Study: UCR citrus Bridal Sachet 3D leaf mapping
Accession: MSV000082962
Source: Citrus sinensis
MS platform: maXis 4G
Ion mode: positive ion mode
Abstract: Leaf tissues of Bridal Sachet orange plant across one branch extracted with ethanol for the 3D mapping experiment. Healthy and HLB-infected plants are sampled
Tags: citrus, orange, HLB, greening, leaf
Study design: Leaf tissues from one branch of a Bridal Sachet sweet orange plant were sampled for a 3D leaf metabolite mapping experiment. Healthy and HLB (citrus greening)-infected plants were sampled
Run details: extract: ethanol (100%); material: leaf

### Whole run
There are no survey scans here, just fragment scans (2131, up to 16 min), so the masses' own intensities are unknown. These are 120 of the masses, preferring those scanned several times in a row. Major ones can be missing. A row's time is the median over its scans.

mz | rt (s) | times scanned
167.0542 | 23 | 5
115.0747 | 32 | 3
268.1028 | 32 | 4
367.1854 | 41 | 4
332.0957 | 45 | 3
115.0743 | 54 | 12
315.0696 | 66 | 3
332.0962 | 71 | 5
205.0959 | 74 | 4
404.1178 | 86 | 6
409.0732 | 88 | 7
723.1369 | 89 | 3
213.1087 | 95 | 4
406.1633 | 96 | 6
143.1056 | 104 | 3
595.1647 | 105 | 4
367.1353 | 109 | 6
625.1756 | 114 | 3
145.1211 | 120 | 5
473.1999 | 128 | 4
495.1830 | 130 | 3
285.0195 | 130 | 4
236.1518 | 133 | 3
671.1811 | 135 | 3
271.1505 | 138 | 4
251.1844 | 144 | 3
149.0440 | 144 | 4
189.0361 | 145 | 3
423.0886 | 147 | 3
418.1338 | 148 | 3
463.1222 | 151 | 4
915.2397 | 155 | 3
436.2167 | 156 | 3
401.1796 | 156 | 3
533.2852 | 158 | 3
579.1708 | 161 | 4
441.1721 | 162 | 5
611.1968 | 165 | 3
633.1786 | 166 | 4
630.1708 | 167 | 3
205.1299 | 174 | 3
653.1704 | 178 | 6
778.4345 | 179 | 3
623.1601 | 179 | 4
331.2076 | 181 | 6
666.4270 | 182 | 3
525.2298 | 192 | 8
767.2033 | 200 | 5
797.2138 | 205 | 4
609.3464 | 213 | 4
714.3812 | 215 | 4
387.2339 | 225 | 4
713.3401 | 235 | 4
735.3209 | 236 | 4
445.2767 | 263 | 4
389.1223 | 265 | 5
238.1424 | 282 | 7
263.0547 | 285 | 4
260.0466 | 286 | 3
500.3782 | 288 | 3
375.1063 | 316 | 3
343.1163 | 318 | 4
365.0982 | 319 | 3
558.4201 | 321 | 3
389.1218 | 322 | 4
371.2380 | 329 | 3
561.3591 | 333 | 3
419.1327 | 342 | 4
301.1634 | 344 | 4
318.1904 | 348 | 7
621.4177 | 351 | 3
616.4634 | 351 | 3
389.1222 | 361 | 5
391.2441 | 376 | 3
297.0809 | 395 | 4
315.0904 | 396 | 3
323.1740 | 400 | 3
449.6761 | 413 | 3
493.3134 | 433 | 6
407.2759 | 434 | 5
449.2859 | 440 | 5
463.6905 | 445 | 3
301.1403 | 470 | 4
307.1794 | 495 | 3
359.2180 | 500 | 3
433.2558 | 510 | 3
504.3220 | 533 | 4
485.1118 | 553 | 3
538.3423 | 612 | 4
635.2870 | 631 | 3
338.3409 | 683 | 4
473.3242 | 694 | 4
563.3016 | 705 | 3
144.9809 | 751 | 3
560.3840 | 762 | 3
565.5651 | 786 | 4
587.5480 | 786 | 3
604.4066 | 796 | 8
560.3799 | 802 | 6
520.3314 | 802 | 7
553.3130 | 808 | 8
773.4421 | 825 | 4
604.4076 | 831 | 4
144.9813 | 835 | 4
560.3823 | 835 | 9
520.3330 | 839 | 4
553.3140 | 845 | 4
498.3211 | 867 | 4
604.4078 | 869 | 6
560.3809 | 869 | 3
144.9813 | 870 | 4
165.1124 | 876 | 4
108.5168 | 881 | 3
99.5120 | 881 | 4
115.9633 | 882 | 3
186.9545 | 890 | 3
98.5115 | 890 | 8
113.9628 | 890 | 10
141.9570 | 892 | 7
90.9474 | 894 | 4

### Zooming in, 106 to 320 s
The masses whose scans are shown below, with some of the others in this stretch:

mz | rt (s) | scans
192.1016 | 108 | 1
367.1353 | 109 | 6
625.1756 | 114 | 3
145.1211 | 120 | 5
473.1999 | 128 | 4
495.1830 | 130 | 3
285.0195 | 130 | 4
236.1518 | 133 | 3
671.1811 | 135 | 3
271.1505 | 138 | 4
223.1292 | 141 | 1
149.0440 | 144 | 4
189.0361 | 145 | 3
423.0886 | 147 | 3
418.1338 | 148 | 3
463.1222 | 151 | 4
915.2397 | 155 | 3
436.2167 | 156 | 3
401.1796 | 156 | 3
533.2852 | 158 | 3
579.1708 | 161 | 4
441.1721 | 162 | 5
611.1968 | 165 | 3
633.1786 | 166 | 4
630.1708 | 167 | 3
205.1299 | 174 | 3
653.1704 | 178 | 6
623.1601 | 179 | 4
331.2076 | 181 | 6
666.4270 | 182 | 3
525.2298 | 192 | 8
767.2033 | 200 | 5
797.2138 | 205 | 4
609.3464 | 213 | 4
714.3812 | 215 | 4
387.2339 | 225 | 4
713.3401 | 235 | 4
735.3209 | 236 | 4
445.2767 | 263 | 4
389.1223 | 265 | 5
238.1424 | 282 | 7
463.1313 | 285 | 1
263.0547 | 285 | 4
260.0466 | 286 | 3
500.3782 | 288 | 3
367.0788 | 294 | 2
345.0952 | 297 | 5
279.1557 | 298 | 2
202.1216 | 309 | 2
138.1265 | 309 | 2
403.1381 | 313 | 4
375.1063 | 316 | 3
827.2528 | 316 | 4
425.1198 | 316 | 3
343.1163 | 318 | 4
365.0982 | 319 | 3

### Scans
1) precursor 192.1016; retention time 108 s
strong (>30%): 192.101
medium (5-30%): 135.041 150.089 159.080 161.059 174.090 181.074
Tentative composition C11H14NO2+.

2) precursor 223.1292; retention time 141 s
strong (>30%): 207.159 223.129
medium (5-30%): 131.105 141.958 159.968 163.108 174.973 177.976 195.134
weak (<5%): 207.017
Losses from the precursor: CO to 195.134, C2H4O2 to 163.108.

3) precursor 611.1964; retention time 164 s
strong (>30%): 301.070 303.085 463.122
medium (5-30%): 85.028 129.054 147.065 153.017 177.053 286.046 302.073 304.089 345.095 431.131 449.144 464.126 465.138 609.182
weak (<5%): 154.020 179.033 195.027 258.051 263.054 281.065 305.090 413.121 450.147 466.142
Formula C28H34O15, ion [M+H]+. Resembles Hesperidin (COc1ccc(C2CC(=O)c3c(O)cc(OC4OC(COC5OC(C)C(O)C(O)C5O)C(O)C(O)C4O)cc3O2)cc1O) but not peak for peak; possibly an isomer. The spectrum does not separate it from Neohesperidin (COc1ccc(C2CC(=O)c3c(O)cc(OC4OC(CO)C(O)C(O)C4OC4OC(C)C(O)C(O)C4O)cc3O2)cc1O).
Peak assignments:
- 465.138 C22H25O11+
- 449.144 C22H25O10+
- 431.131 C22H23O9+
- 413.121 C22H21O8+
- 345.095 C18H17O7+
- 303.085 C16H15O6+
- 301.070 C16H13O6+
- 281.065 C13H13O7+
- 263.054 C13H11O6+
- 195.027 C9H7O5+
- 179.033 C9H7O4+
- 177.053 C10H9O3+
- 153.017 C7H5O4+
- 129.054 C6H9O3+
- 85.028 C4H5O2+

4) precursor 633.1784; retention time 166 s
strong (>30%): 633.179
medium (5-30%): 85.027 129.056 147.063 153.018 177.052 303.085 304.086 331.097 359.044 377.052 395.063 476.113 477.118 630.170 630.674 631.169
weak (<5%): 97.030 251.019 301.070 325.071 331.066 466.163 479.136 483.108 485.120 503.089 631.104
Elutes with scan 3, and together they fit one molecule, C28H34O15, as [M+H]+ there and [M+Na]+ here. Without that clue: [M+Na]+ of C28H34O15; probably COc1cc(C2CC(=O)c3c(O)cc(OC4OC(CO)C(O)C(O)C4OC4OC(C)C(O)C(O)C4O)cc3O2)ccc1O or a near isomer.
Peak assignments:
- 633.179 C28H34NaO15+ (precursor)
- 331.066 C13H15O10+
- 301.070 C16H13O6+
- 251.019 C11H7O7+
- 153.018 C7H5O4+

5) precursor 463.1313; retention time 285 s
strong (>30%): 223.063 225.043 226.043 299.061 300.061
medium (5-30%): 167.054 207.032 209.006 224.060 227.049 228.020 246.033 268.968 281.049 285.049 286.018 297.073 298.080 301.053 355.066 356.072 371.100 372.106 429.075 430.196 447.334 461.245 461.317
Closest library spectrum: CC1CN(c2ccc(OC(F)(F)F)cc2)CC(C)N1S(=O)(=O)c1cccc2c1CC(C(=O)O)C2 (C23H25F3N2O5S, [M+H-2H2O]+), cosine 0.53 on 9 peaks; too weak to name it.

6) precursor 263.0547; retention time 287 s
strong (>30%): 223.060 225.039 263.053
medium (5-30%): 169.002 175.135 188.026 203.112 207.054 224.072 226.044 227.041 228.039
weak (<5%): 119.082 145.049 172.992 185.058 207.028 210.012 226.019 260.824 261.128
Reads as siloxane background ion. This scan alone may not settle the call.

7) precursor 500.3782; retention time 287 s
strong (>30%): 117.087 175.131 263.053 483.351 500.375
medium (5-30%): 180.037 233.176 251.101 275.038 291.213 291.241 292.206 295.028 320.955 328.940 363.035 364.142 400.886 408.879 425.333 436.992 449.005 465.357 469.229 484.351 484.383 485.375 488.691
Tentative composition C24H54NO9+. This scan alone may not settle the call.

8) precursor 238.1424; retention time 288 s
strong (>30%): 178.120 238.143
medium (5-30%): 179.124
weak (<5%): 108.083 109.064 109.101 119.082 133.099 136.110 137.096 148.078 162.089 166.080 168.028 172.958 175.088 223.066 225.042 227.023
Tentative composition C13H20NO3+.
Peak assignments:
- 238.143 C13H20NO3+ (precursor)
- 178.120 C11H16NO+ (loss of C2H4O2)
- 137.096 C9H13O+
- 136.110 C9H14N+
- 109.101 C8H13+

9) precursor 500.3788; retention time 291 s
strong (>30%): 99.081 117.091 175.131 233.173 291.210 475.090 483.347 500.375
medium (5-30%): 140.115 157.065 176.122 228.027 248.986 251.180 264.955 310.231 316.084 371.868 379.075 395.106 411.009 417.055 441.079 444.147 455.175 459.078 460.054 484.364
[M+NH4]+ of C24H50O9, probably PPG (8), CC(O)COC(C)COC(C)COC(C)COC(C)COC(C)COC(C)COC(C)CO. Much of the strong signal is not assigned to this ion.

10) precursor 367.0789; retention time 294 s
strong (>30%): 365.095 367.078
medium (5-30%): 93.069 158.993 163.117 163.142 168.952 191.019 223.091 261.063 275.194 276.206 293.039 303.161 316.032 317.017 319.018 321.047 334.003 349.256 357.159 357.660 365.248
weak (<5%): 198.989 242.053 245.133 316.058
Tentative composition C18H16NaO7+. This scan alone may not settle the call.

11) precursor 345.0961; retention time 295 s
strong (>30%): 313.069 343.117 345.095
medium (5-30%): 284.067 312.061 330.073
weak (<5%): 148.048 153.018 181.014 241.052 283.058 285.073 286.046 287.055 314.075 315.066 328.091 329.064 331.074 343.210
Ion formula C18H17O7+; adduct and structure open.
Peak assignments:
- 345.095 C18H17O7+ (precursor)
- 313.069 C17H13O6+ (loss of CH4O)

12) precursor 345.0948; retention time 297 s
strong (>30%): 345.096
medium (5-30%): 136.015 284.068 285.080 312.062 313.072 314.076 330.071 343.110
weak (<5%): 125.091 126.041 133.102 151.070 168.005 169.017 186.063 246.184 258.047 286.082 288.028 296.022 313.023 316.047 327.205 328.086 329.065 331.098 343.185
Likely formula C18H16O7 ([M+H]+, ion C18H17O7+).
Peak assignments:
- 345.096 C18H17O7+ (precursor)
- 329.065 C17H13O7+ (loss of CH4)
- 313.072 C17H13O6+ (loss of CH4O)
- 133.102 C10H13+

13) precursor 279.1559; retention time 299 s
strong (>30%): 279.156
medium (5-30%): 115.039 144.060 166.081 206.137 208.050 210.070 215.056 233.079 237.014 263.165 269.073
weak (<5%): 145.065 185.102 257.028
Tentative composition C14H24NaO4+. Another ion of the same compound would help confirm this.

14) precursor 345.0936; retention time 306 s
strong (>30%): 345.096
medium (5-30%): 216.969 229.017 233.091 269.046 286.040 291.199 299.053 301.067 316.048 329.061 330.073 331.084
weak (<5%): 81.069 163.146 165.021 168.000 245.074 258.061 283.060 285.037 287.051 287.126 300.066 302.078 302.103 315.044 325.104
Ion formula C18H17O7+; adduct and structure open. This scan alone may not settle the call.

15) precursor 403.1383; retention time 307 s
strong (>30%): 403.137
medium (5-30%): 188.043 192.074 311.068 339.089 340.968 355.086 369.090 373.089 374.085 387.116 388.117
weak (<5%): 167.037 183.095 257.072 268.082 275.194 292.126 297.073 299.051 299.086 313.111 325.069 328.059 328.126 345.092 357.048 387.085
Ion formula C21H23O8+; adduct and structure open. This scan alone may not settle the call.

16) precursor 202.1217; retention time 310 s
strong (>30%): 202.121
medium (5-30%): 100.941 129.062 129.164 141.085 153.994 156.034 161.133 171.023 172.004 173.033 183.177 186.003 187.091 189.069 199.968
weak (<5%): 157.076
Unassigned.

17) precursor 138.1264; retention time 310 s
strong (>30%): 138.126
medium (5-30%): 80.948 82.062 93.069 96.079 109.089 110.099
Ion formula C9H16N+; adduct and structure open. This scan alone may not settle the call.

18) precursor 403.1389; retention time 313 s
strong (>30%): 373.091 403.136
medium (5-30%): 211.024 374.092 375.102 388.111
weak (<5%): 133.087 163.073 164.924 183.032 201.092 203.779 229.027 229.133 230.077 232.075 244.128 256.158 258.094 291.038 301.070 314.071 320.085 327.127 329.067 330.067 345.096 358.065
[M+H]+ of C21H22O8; probably Nobiletin, COc1ccc(-c2cc(=O)c3c(OC)c(OC)c(OC)c(OC)c3o2)cc1OC or a near isomer.
Chance of each structure for C21H22O8 [M+H]+:
- Nobiletin, COc1ccc(-c2cc(=O)c3c(OC)c(OC)c(OC)c(OC)c3o2)cc1OC: 35%
- COc1ccc(OC)c(-c2cc(=O)c3c(OC)c(OC)c(OC)c(OC)c3o2)c1: 11%
- 2-(2,4-dimethoxyphenyl)-5,6,7,8-tetramethoxychromen-4-one, COc1ccc(-c2cc(=O)c3c(OC)c(OC)c(OC)c(OC)c3o2)c(OC)c1: 4%
- other: 50%
Peak assignments:
- 403.136 C21H23O8+ (precursor)
- 375.102 C19H19O8+ (loss of C2H4)
- 373.091 C19H17O8+ (loss of C2H6)
- 345.096 C18H17O7+ (loss of C3H6O)
- 329.067 C17H13O7+ (loss of C4H10O)
- 301.070 C16H13O6+
- 211.024 C9H7O6+
- 201.092 C13H13O2+
- 163.073 C10H11O2+

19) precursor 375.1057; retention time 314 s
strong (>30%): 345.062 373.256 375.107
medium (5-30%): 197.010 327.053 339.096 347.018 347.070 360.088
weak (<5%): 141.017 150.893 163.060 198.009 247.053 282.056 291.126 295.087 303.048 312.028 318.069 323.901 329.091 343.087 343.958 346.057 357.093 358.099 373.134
Ion formula C19H19O8+; adduct and structure open. This scan alone may not settle the call.

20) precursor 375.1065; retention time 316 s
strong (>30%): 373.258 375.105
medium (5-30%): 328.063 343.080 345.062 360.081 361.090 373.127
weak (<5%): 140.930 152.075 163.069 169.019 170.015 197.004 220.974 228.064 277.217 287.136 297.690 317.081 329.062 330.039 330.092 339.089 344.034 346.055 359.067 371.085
Likely formula C19H18O8 ([M+H]+, ion C19H19O8+).

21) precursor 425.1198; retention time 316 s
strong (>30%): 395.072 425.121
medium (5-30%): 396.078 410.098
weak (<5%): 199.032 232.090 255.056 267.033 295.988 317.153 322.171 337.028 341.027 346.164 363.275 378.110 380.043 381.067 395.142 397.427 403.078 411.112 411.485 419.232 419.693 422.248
Appears at about the same time as scan 18, and the two masses fit one molecule, C21H22O8, as [M+H]+ there and [M+Na]+ here. That would make the ion C21H22NaO8+.
Peak assignments:
- 425.121 C21H22NaO8+ (precursor)
- 395.072 C19H16NaO8+ (loss of C2H6)

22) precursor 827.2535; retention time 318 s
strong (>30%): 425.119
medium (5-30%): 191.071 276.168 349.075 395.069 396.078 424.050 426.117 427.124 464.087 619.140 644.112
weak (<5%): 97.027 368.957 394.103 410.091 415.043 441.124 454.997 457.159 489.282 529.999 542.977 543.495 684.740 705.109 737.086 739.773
Elutes with scan 18, and together they fit one molecule, C21H22O8, as [M+H]+ there and [2M+Na]+ here. Tentatively Nobiletin, COc1ccc(-c2cc(=O)c3c(OC)c(OC)c(OC)c(OC)c3o2)cc1OC or a related isomer (C21H22O8, [2M+Na]+). Another ion of the same compound would help confirm this.
Peak assignments:
- 191.071 C11H11O3+

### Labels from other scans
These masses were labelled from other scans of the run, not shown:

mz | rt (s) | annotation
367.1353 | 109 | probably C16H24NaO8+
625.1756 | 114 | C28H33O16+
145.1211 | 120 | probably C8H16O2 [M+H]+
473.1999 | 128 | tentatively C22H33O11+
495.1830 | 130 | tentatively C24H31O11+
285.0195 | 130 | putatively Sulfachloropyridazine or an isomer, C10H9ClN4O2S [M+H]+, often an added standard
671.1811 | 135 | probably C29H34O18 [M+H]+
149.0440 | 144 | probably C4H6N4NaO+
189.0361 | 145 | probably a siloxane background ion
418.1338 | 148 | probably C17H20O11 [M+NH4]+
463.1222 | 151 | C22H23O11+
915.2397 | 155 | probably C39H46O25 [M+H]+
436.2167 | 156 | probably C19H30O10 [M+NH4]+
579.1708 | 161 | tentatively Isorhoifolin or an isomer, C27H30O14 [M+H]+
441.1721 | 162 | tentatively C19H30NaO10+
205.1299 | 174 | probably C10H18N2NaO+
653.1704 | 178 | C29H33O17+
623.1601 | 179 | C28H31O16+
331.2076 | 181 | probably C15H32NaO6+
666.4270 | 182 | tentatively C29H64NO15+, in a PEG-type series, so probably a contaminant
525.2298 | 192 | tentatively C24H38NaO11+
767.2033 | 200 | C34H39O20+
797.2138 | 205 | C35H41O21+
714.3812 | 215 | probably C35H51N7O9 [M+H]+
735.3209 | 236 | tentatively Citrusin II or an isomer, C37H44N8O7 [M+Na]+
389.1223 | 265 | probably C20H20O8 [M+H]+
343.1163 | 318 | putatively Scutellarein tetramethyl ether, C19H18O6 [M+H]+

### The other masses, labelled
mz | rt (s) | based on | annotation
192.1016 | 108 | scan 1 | tentatively C11H14NO2+
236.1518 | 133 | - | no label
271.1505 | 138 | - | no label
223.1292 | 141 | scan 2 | no label
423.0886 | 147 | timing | probably [M+Na]+ of the molecule that gives 418.1338 (C17H20O11)
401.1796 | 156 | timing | probably [M+H-H2O]+ of the molecule that gives 436.2167 (C19H30O10)
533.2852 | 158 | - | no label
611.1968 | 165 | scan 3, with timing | tentatively Hesperidin or an isomer, C28H34O15 [M+H]+, though it may just be [M+H]+ of the molecule that gives 633.1786 (C28H34O15)
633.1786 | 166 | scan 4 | likely COc1cc(C2CC(=O)c3c(O)cc(OC4OC(CO)C(O)C(O)C4OC4OC(C)C(O)C(O)C4O)cc3O2)ccc1O or an isomer, C28H34O15 [M+Na]+
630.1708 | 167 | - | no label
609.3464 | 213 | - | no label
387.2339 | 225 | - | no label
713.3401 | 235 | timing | probably [M+H]+ of the molecule that gives 735.3209 (tentatively Citrusin II or an isomer)
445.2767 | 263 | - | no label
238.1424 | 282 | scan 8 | tentatively C13H20NO3+
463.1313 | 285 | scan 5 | no label
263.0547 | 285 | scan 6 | probably a siloxane background ion
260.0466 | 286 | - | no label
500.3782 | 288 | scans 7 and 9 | likely PPG (8), C24H50O9 [M+NH4]+ (the spectrum may be mixed), usually a lab contaminant
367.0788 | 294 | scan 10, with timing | probably [M+Na]+ of the molecule that gives 345.0952 (C18H16O7)
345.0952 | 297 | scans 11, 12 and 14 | probably C18H16O7 [M+H]+
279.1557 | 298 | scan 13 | tentatively C14H24NaO4+
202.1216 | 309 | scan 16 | no label
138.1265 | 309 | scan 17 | probably C9H16N+
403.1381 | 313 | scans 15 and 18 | likely Nobiletin or an isomer, C21H22O8 [M+H]+
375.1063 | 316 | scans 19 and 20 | probably C19H18O8 [M+H]+
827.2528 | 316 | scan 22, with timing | probably [2M+Na]+ of the molecule that gives 403.1381 (likely Nobiletin or an isomer)
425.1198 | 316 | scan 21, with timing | probably [M+Na]+ of the molecule that gives 403.1381 (likely Nobiletin or an isomer)
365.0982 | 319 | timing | probably [M+Na]+ of the molecule that gives 343.1163 (putatively Scutellarein tetramethyl ether)

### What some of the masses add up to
- At 148 s, 2 masses probably come from one molecule, C17H20O11: 418.1338 [M+NH4]+ and 423.0886 [M+Na]+.
- At 156 s, 2 masses probably come from one molecule, C19H30O10: 436.2167 [M+NH4]+ and 401.1796 [M+H-H2O]+.
- At 236 s, 2 masses probably come from one molecule, tentatively Citrusin II or an isomer (C37H44N8O7): 735.3209 [M+Na]+ and 713.3401 [M+H]+.
- At 297 s, 2 masses probably come from one molecule, C18H16O7: 345.0952 [M+H]+ and 367.0788 [M+Na]+.
- At 313 s, 3 masses probably come from one molecule, likely Nobiletin or an isomer (C21H22O8): 403.1381 [M+H]+, 425.1198 [M+Na]+ and 827.2528 [2M+Na]+.
- At 318 s, 2 masses probably come from one molecule, putatively Scutellarein tetramethyl ether (C19H18O6): 343.1163 [M+H]+ and 365.0982 [M+Na]+.